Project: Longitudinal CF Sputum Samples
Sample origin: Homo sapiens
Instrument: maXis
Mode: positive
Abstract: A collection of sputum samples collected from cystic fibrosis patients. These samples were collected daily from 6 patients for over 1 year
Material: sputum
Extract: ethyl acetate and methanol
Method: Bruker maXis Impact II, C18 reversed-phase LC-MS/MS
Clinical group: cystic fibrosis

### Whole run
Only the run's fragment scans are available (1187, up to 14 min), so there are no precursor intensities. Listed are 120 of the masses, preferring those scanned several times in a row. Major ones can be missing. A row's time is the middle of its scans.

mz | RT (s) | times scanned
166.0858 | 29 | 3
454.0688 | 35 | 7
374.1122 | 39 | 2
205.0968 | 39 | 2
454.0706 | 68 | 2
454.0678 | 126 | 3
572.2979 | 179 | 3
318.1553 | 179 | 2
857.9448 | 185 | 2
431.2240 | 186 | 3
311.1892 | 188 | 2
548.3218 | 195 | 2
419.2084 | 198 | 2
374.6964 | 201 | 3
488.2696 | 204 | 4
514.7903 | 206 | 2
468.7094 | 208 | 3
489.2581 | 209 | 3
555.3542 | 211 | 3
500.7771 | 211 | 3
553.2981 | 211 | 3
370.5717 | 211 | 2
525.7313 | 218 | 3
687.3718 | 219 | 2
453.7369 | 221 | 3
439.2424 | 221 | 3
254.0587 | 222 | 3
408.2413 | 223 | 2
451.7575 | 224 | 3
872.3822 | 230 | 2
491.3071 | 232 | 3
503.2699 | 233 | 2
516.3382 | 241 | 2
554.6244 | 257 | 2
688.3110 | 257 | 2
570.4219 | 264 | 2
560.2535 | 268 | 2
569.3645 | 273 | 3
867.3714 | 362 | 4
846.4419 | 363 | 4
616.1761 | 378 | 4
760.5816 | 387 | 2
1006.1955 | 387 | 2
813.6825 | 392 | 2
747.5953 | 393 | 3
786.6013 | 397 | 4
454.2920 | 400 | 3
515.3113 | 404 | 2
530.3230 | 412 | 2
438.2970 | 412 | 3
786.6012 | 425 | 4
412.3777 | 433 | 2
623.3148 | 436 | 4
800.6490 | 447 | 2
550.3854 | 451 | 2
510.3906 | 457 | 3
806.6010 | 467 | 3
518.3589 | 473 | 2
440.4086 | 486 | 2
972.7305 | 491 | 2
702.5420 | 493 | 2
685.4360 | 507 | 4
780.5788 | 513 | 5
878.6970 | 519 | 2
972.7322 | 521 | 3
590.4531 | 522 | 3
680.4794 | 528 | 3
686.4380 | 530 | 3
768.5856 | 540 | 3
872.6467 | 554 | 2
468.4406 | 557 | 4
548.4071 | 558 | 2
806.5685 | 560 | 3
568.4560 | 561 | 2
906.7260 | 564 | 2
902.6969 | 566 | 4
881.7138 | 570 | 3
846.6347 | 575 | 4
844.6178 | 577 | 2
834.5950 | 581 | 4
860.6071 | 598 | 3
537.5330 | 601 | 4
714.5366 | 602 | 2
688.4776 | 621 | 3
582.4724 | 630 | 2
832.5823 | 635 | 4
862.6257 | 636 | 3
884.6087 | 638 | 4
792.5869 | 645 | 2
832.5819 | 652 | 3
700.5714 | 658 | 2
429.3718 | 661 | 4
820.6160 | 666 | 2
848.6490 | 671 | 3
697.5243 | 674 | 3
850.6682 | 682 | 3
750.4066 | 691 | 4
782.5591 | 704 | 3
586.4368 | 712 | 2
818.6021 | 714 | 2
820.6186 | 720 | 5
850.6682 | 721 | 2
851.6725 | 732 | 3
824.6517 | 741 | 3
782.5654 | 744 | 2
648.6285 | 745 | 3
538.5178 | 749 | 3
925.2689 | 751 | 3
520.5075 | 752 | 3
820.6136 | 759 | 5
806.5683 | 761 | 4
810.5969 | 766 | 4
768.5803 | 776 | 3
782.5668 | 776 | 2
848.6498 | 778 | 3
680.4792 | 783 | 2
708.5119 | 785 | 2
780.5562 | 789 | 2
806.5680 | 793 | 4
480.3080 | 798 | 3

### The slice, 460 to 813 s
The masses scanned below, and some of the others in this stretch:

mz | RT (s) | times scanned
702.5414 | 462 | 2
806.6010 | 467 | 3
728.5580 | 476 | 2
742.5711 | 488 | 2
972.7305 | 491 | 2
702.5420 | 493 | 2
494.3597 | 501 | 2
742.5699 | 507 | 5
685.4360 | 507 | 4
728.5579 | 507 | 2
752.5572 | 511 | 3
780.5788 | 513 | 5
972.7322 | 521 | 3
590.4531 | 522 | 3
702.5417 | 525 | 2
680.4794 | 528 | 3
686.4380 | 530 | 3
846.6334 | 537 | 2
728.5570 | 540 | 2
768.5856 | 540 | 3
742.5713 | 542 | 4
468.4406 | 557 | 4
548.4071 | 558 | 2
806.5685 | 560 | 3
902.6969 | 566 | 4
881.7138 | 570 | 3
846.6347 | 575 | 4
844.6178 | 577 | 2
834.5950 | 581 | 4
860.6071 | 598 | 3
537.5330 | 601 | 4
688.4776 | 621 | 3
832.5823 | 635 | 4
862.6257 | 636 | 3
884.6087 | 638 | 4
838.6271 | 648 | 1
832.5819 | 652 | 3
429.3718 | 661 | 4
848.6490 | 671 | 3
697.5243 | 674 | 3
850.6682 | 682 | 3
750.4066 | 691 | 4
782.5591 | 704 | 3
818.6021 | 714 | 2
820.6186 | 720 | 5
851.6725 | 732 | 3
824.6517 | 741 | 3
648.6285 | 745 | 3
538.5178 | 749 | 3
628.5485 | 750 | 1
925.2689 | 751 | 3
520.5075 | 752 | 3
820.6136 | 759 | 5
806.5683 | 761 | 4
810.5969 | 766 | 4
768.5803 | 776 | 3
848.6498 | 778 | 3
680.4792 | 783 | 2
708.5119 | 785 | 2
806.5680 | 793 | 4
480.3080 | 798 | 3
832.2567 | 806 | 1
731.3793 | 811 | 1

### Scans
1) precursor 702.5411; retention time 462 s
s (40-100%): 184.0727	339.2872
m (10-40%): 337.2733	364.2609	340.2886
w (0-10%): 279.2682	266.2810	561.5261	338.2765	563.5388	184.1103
The ion is C39H77NO7P+. Class: Glycerophospholipids.
Peak assignments:
- 279.2682 C19H35O+
- 337.2733 C21H37O3+
- 339.2872 C21H39O3+
- 563.5388 C37H71O3+ loss of C2H6NO4P

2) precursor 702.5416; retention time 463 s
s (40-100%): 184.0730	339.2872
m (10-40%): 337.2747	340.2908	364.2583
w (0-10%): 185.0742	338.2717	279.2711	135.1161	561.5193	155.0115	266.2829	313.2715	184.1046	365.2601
The ion is C39H77NO7P+.
Peak assignments:
- 135.1161 C10H15+
- 266.2829 C18H36N+
- 313.2715 C19H37O3+
- 337.2747 C24H35N+•
- 339.2872 C21H39O3+
- 364.2583 C22H36O4+•

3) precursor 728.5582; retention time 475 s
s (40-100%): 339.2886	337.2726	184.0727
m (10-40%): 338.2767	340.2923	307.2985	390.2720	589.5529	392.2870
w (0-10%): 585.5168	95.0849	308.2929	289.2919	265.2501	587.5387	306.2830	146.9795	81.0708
The ion is C41H79NO7P+.
Peak assignments:
- 95.0849 C7H11+
- 307.2985 C21H39O+
- 308.2929 C20H38NO+
- 337.2726 C21H37O3+
- 339.2886 C21H39O3+
- 587.5387 C39H71O3+ loss of C2H8NO4P
- 589.5529 C39H73O3+ loss of C2H6NO4P

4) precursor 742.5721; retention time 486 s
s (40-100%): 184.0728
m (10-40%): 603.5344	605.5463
ether phosphatidylcholine; PC O-34:3; C42H80NO7P; [M+H]+.
Peak assignments:
- 603.5344 C39H71O4+ loss of C3H10NO3P
- 605.5463 C39H73O4+ loss of C3H8NO3P

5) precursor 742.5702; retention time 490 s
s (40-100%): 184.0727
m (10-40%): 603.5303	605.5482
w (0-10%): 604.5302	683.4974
Likely formula C42H80NO7P ([M+H]+, ion C42H81NO7P+).
Peak assignments:
- 603.5303 C39H71O4+ loss of C3H10NO3P
- 604.5302 C38H70NO4+ loss of C4H11O3P
- 605.5482 C39H73O4+ loss of C3H8NO3P
- 683.4974 C39H72O7P+ loss of C3H9N

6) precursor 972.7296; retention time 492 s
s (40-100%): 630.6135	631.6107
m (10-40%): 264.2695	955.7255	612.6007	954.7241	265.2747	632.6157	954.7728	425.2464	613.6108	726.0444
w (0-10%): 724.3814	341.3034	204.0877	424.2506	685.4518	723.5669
Likely formula C54H101NO13 ([M+H]+, ion C54H102NO13+).
Peak assignments:
- 341.3034 C21H41O3+
- 425.2464 C30H33O2+
- 613.6108 C39H81O4+
- 630.6135 C42H80NO2+
- 685.4518 C37H65O11+
- 954.7241 C54H100NO12+ loss of H2O
- 955.7255 C54H101NO12+•

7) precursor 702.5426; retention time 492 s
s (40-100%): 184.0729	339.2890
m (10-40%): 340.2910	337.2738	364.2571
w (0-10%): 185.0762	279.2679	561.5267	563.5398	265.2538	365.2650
The ion is C39H77NO7P+.
Peak assignments:
- 279.2679 C19H35O+
- 337.2738 C21H37O3+
- 339.2890 C21H39O3+
- 563.5398 C37H71O3+ loss of C2H6NO4P

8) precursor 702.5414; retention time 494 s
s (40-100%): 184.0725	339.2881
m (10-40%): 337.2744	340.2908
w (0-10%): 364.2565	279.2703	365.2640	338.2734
The ion is C39H77NO7P+. Class: Glycerophospholipids.
Peak assignments:
- 339.2881 C21H39O3+

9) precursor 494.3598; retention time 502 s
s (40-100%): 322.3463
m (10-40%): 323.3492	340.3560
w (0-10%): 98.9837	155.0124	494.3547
C25H52NO6P, seen as [M+H]+: LPE O-20:1.
Peak assignments:
- 322.3463 C22H44N+ loss of C3H9O6P
- 340.3560 C22H46NO+ loss of C3H7O5P
- 494.3547 C25H53NO6P+ (precursor)

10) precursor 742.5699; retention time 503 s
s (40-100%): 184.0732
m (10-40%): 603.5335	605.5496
[M+H]+ of PC O-34:3, C42H80NO7P (rule-based lipid annotation).
Peak assignments:
- 603.5335 C39H71O4+ loss of C3H10NO3P
- 605.5496 C39H73O4+ loss of C3H8NO3P

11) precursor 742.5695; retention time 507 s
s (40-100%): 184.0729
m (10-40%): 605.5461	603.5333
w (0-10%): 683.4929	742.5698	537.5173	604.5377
Likely formula C42H80NO7P ([M+H]+, ion C42H81NO7P+).
Peak assignments:
- 603.5333 C39H71O4+ loss of C3H10NO3P
- 605.5461 C39H73O4+ loss of C3H8NO3P

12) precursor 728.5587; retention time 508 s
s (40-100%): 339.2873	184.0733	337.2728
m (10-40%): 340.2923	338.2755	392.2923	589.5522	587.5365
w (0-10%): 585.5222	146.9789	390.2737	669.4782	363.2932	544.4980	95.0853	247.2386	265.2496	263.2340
The ion is C41H79NO7P+.
Peak assignments:
- 95.0853 C7H11+
- 337.2728 C21H37O3+
- 339.2873 C21H39O3+
- 585.5222 C39H69O3+
- 587.5365 C39H71O3+ loss of C2H8NO4P
- 589.5522 C39H73O3+ loss of C2H6NO4P

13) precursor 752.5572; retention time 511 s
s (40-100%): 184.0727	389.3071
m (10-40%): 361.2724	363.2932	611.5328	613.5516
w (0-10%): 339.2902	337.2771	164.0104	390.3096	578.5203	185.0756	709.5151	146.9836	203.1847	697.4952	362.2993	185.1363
The ion is C43H79NO7P+.
Peak assignments:
- 146.9836 C4H4O4P+
- 164.0104 C4H7NO4P+
- 361.2724 C23H37O3+
- 389.3071 C28H39N+•
- 613.5516 C41H73O3+ loss of C2H6NO4P
- 709.5151 C41H74O7P+ loss of C2H5N

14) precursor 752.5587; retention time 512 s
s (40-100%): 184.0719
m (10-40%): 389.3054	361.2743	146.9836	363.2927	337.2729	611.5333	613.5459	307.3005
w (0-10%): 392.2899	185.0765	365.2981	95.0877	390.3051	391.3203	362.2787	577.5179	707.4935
The ion is C43H79NO7P+.
Peak assignments:
- 146.9836 C4H4O4P+
- 337.2729 C21H37O3+
- 389.3054 C25H41O3+
- 391.3203 C25H43O3+
- 392.2899 C20H43NO4P+
- 577.5179 C37H69O4+ loss of C6H10NO3P

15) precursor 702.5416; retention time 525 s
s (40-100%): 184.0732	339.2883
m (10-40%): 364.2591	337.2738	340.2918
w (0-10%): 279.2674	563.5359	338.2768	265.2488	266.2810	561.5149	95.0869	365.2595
The ion is C39H77NO7P+. Class: Glycerophospholipids.
Peak assignments:
- 279.2674 C19H35O+
- 337.2738 C21H37O3+
- 339.2883 C21H39O3+
- 364.2591 C18H39NO4P+
- 563.5359 C37H71O3+ loss of C2H6NO4P

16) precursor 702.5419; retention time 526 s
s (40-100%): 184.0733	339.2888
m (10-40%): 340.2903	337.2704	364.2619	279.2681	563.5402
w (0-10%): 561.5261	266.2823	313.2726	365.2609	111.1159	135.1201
The ion is C39H77NO7P+.
Peak assignments:
- 111.1159 C8H15+
- 266.2823 C18H36N+
- 279.2681 C19H35O+
- 313.2726 C19H37O3+
- 339.2888 C21H39O3+
- 364.2619 C25H34NO+
- 563.5402 C37H71O3+ loss of C2H6NO4P

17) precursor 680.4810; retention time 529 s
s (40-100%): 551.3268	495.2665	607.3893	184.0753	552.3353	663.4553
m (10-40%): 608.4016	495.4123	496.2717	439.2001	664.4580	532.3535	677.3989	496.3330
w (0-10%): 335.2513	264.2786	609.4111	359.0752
The ion is C42H67NO4P+.
Peak assignments:
- 439.2001 C26H32O4P+
- 495.2665 C30H40O4P+ loss of C12H27N
- 532.3535 C31H51NO4P+ loss of C11H16
- 551.3268 C34H48O4P+ loss of C8H19N
- 552.3353 C34H49O4P+•
- 607.3893 C38H56O4P+ loss of C4H11N

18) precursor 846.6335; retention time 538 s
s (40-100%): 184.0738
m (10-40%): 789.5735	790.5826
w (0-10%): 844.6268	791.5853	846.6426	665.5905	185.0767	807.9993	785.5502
[M+H]+ of PC O-42:7, C50H88NO7P (rule-based lipid annotation).
Peak assignments:
- 789.5735 C47H82O7P+ loss of C3H7N
- 790.5826 C47H83O7P+•
- 846.6426 C50H89NO7P+ (precursor)

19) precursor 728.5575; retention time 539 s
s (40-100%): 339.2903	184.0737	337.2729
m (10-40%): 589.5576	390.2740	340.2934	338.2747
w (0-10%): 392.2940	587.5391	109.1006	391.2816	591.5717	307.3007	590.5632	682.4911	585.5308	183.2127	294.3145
The ion is C41H79NO7P+.
Peak assignments:
- 109.1006 C8H13+
- 294.3145 C20H40N+
- 337.2729 C21H37O3+
- 339.2903 C24H37N+•
- 390.2740 C20H41NO4P+
- 391.2816 C24H39O4+
- 392.2940 C27H38NO+
- 587.5391 C39H71O3+ loss of C2H8NO4P
- 591.5717 C39H75O3+ loss of C2H4NO4P

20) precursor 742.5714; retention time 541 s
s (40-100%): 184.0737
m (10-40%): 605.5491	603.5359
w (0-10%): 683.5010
Likely formula C42H80NO7P ([M+H]+, ion C42H81NO7P+).
Peak assignments:
- 605.5491 C39H73O4+ loss of C3H8NO3P
- 683.5010 C39H72O7P+ loss of C3H9N

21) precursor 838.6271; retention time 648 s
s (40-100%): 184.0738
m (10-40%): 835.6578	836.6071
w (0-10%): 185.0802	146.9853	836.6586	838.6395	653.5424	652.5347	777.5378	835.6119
Ion formula probably C48H89NO8P+.

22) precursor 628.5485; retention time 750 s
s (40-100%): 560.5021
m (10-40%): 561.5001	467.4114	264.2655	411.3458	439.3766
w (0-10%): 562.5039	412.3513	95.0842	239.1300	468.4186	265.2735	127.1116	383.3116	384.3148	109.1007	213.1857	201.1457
Ion formula probably C37H74NO6+.
Peak assignments:
- 109.1007 C8H13+
- 127.1116 C8H15O+
- 411.3458 C25H47O4+
- 439.3766 C27H51O4+ loss of C10H23NO2
- 560.5021 C36H66NO3+

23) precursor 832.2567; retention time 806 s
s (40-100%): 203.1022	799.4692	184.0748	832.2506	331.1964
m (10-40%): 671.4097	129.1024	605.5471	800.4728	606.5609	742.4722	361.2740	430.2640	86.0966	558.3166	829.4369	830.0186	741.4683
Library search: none. No confident formula. Low-mass fragments fit 129.1024 C6H13N2O+, 86.0966 C5H12N+.

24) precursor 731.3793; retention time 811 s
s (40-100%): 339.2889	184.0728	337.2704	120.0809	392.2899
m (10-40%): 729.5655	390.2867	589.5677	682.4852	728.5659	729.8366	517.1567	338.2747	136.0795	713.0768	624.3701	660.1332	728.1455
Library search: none. No confident formula. Low-mass fragments fit 120.0809 C8H10N+. Often a marker: 120.0809 (phenylalanine immonium); isomers are possible.

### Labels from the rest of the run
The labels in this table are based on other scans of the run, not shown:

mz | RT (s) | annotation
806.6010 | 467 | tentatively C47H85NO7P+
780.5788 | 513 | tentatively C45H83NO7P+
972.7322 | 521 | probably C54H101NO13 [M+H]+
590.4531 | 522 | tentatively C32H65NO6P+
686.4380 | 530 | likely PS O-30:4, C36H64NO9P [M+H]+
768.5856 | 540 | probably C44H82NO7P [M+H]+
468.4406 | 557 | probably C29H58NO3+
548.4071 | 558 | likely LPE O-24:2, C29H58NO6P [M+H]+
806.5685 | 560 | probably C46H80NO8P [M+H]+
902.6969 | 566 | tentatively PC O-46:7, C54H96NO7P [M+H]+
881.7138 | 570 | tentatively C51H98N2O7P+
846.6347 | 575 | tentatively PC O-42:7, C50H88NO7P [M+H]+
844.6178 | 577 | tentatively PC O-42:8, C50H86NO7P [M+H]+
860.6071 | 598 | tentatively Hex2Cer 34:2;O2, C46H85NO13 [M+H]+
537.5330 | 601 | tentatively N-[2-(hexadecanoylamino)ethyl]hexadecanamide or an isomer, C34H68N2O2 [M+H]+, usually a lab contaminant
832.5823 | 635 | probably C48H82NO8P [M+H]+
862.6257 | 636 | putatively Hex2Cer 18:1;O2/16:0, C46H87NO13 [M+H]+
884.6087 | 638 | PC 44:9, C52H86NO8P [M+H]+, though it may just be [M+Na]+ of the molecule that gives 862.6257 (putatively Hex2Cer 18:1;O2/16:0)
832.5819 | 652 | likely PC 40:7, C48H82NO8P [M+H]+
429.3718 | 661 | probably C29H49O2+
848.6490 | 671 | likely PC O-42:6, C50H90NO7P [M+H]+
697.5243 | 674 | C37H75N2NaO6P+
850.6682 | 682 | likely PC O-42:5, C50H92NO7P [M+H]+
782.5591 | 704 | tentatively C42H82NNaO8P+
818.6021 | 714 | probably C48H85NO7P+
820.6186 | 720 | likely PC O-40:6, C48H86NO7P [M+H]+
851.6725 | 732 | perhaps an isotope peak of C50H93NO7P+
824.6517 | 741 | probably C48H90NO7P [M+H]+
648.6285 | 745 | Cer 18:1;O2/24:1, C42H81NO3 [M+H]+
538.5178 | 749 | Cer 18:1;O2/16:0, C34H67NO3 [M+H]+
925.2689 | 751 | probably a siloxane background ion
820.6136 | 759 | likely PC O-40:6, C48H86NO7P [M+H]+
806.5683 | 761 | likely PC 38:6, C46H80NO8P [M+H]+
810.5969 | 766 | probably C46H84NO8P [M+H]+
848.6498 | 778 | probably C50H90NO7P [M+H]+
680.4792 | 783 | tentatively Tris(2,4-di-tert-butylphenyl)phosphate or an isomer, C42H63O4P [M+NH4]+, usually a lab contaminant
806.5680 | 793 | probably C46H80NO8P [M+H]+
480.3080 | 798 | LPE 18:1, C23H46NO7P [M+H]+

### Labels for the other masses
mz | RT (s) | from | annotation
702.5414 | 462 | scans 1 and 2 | C39H77NO7P+
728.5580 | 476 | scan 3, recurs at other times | C41H79NO7P+ (perhaps background, or a peak's tail)
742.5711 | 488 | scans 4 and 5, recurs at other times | PC O-34:3, C42H80NO7P [M+H]+ (perhaps background, or a peak's tail)
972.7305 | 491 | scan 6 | probably C54H101NO13 [M+H]+
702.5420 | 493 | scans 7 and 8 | C39H77NO7P+
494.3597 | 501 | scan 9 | putatively LPE O-20:1, C25H52NO6P [M+H]+
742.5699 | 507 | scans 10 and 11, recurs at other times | PC O-34:3, C42H80NO7P [M+H]+ (perhaps background, or a peak's tail)
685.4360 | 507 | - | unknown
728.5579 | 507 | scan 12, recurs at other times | C41H79NO7P+ (perhaps background, or a peak's tail)
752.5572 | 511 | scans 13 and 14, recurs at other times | C43H79NO7P+ (perhaps background, or a peak's tail)
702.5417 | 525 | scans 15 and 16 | C39H77NO7P+
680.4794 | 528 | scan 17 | C42H67NO4P+
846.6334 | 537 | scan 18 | PC O-42:7, C50H88NO7P [M+H]+
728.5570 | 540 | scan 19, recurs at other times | C41H79NO7P+ (perhaps background, or a peak's tail)
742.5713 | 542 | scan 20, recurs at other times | probably C42H80NO7P [M+H]+ (perhaps background, or a peak's tail)
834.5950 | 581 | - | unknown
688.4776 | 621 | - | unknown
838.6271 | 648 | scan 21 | tentatively C48H89NO8P+
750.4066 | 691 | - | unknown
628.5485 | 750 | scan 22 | tentatively C37H74NO6+
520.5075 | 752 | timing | probably [M+H-H2O]+ of the molecule that gives 538.5178 (Cer 18:1;O2/16:0)
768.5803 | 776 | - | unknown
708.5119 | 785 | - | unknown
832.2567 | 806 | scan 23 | unknown
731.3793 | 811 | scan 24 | unknown

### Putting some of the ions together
- At 749 s, 2 masses probably come from one molecule, Cer 18:1;O2/16:0 (C34H67NO3): 538.5178 [M+H]+ and 520.5075 [M+H-H2O]+.